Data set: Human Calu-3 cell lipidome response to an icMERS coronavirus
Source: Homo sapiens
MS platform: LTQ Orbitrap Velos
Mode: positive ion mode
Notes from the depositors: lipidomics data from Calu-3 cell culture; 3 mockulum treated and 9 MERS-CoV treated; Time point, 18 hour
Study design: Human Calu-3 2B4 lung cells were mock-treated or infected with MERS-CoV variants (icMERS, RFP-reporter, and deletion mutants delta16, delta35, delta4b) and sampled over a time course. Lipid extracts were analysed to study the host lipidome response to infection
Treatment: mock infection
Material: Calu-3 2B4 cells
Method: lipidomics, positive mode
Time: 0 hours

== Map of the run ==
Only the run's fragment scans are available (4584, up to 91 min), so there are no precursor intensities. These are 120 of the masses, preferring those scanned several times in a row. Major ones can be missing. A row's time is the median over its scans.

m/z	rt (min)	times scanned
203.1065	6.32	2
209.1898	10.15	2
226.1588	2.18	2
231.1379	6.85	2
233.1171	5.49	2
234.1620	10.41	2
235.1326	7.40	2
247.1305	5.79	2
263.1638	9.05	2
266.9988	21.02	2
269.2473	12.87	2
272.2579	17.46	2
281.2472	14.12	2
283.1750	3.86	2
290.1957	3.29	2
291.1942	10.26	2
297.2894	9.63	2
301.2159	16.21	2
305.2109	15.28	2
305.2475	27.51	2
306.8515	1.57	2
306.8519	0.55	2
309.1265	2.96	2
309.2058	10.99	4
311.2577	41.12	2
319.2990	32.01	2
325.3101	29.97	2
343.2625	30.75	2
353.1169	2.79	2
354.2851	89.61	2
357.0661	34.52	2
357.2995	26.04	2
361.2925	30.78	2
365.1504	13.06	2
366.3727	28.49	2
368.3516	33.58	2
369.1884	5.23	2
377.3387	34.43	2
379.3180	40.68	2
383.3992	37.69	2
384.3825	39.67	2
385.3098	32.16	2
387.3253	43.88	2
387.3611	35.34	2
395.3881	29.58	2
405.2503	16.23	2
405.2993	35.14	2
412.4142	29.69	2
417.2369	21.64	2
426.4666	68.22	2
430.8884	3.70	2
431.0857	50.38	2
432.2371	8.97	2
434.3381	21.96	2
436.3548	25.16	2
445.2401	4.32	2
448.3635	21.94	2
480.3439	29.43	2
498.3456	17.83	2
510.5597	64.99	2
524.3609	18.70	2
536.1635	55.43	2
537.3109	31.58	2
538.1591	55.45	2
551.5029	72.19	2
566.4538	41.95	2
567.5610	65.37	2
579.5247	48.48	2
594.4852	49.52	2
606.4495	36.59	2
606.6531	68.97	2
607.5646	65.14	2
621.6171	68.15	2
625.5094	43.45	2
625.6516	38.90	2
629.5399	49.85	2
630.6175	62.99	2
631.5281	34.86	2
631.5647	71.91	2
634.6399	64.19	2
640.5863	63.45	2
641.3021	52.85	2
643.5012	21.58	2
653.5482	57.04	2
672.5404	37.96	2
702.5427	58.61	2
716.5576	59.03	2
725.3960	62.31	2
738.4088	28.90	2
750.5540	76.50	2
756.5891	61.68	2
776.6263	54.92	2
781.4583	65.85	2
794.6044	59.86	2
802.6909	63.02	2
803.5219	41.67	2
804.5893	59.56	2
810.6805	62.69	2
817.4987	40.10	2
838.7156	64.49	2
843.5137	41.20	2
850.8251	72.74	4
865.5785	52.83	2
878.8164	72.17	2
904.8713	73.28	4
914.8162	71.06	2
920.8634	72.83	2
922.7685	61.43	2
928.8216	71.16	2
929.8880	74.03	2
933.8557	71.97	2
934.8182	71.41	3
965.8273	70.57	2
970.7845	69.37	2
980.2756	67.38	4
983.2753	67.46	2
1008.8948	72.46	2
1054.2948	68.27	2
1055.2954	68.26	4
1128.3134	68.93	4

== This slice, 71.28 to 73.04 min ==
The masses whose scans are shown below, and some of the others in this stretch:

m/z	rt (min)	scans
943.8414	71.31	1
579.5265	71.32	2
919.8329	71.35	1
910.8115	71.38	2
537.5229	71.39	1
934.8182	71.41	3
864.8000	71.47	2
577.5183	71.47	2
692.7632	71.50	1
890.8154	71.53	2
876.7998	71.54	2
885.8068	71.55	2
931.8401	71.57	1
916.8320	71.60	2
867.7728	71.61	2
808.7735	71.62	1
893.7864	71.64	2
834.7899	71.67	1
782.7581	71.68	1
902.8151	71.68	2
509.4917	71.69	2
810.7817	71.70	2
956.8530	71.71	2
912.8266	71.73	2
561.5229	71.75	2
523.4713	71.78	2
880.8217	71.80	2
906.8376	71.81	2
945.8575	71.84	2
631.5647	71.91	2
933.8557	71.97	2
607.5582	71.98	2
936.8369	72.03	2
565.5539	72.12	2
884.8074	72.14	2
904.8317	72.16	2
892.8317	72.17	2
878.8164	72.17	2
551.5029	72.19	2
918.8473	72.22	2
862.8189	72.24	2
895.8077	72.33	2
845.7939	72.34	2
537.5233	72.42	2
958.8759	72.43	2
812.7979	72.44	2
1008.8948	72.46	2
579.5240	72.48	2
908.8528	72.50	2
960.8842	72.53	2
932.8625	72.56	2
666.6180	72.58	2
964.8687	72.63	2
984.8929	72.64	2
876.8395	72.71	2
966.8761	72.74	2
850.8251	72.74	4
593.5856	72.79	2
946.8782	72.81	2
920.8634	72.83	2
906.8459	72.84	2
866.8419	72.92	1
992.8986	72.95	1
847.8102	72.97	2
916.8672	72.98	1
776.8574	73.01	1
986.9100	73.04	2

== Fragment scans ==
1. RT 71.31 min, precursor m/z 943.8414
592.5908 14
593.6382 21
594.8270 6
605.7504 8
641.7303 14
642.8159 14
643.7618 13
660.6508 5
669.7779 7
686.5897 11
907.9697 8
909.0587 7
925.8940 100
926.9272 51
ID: Tentative composition C59H111N2O6+. Another ion of the same compound would help confirm this. Some main peaks are unassigned, so the spectrum may be mixed.

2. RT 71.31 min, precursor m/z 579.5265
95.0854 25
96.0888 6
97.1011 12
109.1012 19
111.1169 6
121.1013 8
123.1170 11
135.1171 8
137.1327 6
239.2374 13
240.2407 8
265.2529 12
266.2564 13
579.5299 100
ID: Small ions: 123.1170 C9H15+, 121.1013 C9H13+, 109.1012 C8H13+, 97.1011 C7H13+, 95.0854 C7H11+.

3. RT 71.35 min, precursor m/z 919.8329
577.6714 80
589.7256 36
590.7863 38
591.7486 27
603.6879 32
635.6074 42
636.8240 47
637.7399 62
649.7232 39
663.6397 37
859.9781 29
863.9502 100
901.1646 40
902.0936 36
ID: Tentative composition C57H109N2O6+. What was isolated is the M+2 isotope of that ion.

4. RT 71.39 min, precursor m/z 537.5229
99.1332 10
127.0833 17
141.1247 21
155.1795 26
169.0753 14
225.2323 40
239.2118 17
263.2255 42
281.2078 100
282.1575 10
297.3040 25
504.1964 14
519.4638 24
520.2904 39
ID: Small ions: 155.1795 C11H23+.

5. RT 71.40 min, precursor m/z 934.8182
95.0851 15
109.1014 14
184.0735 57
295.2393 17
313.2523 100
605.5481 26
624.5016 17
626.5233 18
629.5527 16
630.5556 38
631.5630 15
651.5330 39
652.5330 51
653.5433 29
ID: Small ions: 109.1014 C8H13+, 95.0851 C7H11+.

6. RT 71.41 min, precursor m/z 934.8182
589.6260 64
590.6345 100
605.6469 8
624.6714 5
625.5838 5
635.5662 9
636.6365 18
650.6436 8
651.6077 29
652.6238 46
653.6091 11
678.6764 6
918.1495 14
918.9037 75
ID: Tentative composition C61H108NO5+. This scan alone may not settle the call. Estimated probability 0.78.

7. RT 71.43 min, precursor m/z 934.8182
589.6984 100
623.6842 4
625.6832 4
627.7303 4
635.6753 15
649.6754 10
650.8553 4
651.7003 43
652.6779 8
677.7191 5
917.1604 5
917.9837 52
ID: Tentative composition C61H108NO5+. This scan alone may not settle the call.

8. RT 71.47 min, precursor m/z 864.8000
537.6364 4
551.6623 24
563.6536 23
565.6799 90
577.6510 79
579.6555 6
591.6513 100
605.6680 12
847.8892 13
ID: Tentative composition C54H106NO6+. This scan alone may not settle the call.

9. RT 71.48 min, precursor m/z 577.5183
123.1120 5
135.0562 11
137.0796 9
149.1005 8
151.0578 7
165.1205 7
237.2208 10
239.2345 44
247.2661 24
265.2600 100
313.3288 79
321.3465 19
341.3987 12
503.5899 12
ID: The ion is C37H69O4+. This scan alone may not settle the call. Some main peaks are unassigned, so the spectrum may be mixed.

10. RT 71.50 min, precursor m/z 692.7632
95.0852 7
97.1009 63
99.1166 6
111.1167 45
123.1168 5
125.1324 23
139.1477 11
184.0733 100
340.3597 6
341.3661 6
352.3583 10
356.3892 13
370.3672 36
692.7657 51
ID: Small ions: 139.1477 C10H19+, 125.1324 C9H17+, 111.1167 C8H15+, 97.1009 C7H13+, 95.0852 C7H11+.

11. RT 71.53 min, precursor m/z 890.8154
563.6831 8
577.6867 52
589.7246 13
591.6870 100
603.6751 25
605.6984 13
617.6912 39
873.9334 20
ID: The ion is C56H108NO6+. This scan alone may not settle the call.

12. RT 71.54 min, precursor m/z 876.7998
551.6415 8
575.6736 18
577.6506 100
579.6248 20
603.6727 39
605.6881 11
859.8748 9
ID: The ion is C55H106NO6+. Estimated probability 0.96. Likely class: Glycerolipids. This scan alone may not settle the call.

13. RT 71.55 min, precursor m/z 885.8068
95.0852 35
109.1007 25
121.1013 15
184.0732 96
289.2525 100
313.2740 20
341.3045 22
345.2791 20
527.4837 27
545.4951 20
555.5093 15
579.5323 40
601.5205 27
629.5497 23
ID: Small ions: 121.1013 C9H13+, 109.1007 C8H13+, 95.0852 C7H11+.

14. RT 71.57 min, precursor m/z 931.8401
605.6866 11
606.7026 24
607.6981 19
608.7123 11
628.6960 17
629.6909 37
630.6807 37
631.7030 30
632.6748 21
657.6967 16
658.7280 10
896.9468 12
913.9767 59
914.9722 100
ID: Tentative composition C58H111N2O6+. Another ion of the same compound would help confirm this.

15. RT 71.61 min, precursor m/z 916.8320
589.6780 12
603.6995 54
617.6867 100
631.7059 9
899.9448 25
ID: Tentative composition C58H110NO6+. This scan alone may not settle the call.

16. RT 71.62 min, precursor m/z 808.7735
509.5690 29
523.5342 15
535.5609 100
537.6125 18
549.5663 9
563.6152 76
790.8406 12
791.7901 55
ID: Tentative composition C51H102NO5+.

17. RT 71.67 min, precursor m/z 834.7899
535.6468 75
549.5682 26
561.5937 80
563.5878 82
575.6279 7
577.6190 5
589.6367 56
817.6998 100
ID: Tentative composition C53H104NO5+. This scan alone may not settle the call.

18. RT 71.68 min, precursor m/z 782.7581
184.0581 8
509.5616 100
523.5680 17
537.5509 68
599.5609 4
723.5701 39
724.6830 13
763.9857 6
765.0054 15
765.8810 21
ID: The ion is C49H100NO5+. This scan alone may not settle the call.

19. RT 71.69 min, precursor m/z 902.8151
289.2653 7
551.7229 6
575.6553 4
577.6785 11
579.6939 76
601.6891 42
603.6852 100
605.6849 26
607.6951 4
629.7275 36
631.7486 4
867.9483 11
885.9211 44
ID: The ion is C57H108NO6+.

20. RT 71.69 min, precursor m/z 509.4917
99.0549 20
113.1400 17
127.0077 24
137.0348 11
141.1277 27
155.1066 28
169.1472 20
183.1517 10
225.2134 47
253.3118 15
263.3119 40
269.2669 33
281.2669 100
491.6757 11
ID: Tentative composition C33H65O3+. This scan alone may not settle the call. Some main peaks are unassigned, so the spectrum may be mixed.

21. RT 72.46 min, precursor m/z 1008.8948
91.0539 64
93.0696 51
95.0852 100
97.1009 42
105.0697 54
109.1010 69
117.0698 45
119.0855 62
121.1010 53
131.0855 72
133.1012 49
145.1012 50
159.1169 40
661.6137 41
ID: Assigned product ions: 131.0855 C10H11+, 95.0852 C7H11+. Ion C65H118NO6+, likely [M+NH4]+ of C65H114O6; structure open. Estimated probability 0.99.

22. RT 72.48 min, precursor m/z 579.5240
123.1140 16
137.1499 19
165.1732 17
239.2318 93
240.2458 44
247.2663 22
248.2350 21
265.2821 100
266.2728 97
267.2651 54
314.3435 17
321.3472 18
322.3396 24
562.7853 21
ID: Tentative composition C37H69O4+. What was isolated is the M+2 isotope of that ion.

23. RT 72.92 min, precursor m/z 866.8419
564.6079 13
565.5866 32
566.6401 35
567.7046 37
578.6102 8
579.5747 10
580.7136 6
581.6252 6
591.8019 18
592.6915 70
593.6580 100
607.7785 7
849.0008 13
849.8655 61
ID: Tentative composition C55H110NO5+. What was isolated is the M+2 isotope of that ion.

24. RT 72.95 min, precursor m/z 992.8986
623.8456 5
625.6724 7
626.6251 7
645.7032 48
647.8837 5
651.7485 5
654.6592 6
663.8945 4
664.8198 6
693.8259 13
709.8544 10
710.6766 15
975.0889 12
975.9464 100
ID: Tentative composition C65H118NO5+. Another ion of the same compound would help confirm this.

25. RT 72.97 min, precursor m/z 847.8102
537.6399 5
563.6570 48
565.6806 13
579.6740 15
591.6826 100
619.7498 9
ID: Tentative composition C55H107O5+.

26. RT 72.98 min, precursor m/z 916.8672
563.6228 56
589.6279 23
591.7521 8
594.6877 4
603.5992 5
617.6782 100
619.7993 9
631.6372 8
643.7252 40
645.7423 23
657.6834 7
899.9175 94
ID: Tentative composition C59H114NO5+. This scan alone may not settle the call.

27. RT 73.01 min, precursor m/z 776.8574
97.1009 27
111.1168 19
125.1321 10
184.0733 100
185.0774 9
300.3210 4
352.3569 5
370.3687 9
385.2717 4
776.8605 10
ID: Small ions: 125.1321 C9H17+, 111.1168 C8H15+, 97.1009 C7H13+.

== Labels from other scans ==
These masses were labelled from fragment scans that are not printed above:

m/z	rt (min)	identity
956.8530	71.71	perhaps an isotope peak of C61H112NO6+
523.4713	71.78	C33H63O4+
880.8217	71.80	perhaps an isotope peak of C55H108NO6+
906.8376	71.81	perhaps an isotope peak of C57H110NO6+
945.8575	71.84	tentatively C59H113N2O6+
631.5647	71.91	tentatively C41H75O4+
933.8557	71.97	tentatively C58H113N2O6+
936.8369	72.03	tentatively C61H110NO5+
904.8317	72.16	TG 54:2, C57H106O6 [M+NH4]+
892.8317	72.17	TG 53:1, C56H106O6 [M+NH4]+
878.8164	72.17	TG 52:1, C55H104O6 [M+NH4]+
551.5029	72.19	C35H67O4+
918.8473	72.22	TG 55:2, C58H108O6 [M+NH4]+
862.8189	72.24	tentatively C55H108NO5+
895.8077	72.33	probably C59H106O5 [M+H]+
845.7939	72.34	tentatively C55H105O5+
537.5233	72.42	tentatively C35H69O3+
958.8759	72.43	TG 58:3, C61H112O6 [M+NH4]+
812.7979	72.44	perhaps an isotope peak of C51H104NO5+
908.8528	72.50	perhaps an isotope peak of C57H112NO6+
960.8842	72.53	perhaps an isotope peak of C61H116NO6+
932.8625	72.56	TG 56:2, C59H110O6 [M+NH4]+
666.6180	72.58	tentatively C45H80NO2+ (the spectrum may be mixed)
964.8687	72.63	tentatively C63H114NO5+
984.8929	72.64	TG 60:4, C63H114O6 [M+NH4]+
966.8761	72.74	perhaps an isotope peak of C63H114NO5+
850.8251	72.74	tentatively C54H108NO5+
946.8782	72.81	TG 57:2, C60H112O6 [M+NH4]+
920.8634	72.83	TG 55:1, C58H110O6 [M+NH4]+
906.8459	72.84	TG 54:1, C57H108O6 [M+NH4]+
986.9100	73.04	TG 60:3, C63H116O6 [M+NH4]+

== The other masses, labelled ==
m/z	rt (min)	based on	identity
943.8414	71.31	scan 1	tentatively C59H111N2O6+ (the spectrum may be mixed)
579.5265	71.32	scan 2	unknown
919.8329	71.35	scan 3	perhaps an isotope peak of C57H109N2O6+
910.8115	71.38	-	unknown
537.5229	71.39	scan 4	unknown
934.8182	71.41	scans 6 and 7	tentatively C61H108NO5+
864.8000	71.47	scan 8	tentatively C54H106NO6+
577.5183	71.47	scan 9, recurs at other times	probably C37H69O4+ (the spectrum may be mixed) (perhaps background, or a peak's tail)
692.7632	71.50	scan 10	unknown
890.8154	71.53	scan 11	probably C56H108NO6+
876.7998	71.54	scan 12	probably C55H106NO6+
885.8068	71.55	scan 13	unknown
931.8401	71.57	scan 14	tentatively C58H111N2O6+
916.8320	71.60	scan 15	tentatively C58H110NO6+
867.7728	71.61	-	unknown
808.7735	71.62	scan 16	tentatively C51H102NO5+
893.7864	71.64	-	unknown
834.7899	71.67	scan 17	tentatively C53H104NO5+
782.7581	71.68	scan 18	probably C49H100NO5+
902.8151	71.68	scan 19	probably C57H108NO6+
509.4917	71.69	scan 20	tentatively C33H65O3+ (the spectrum may be mixed)
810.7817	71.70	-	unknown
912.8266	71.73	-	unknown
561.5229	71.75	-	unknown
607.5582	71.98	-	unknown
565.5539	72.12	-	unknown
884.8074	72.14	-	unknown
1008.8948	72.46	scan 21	probably C65H114O6 [M+NH4]+
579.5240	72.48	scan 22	perhaps an isotope peak of C37H69O4+
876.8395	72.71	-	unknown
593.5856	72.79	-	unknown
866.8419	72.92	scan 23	perhaps an isotope peak of C55H110NO5+
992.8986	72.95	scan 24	tentatively C65H118NO5+
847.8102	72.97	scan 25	tentatively C55H107O5+
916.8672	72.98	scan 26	tentatively C59H114NO5+
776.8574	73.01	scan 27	unknown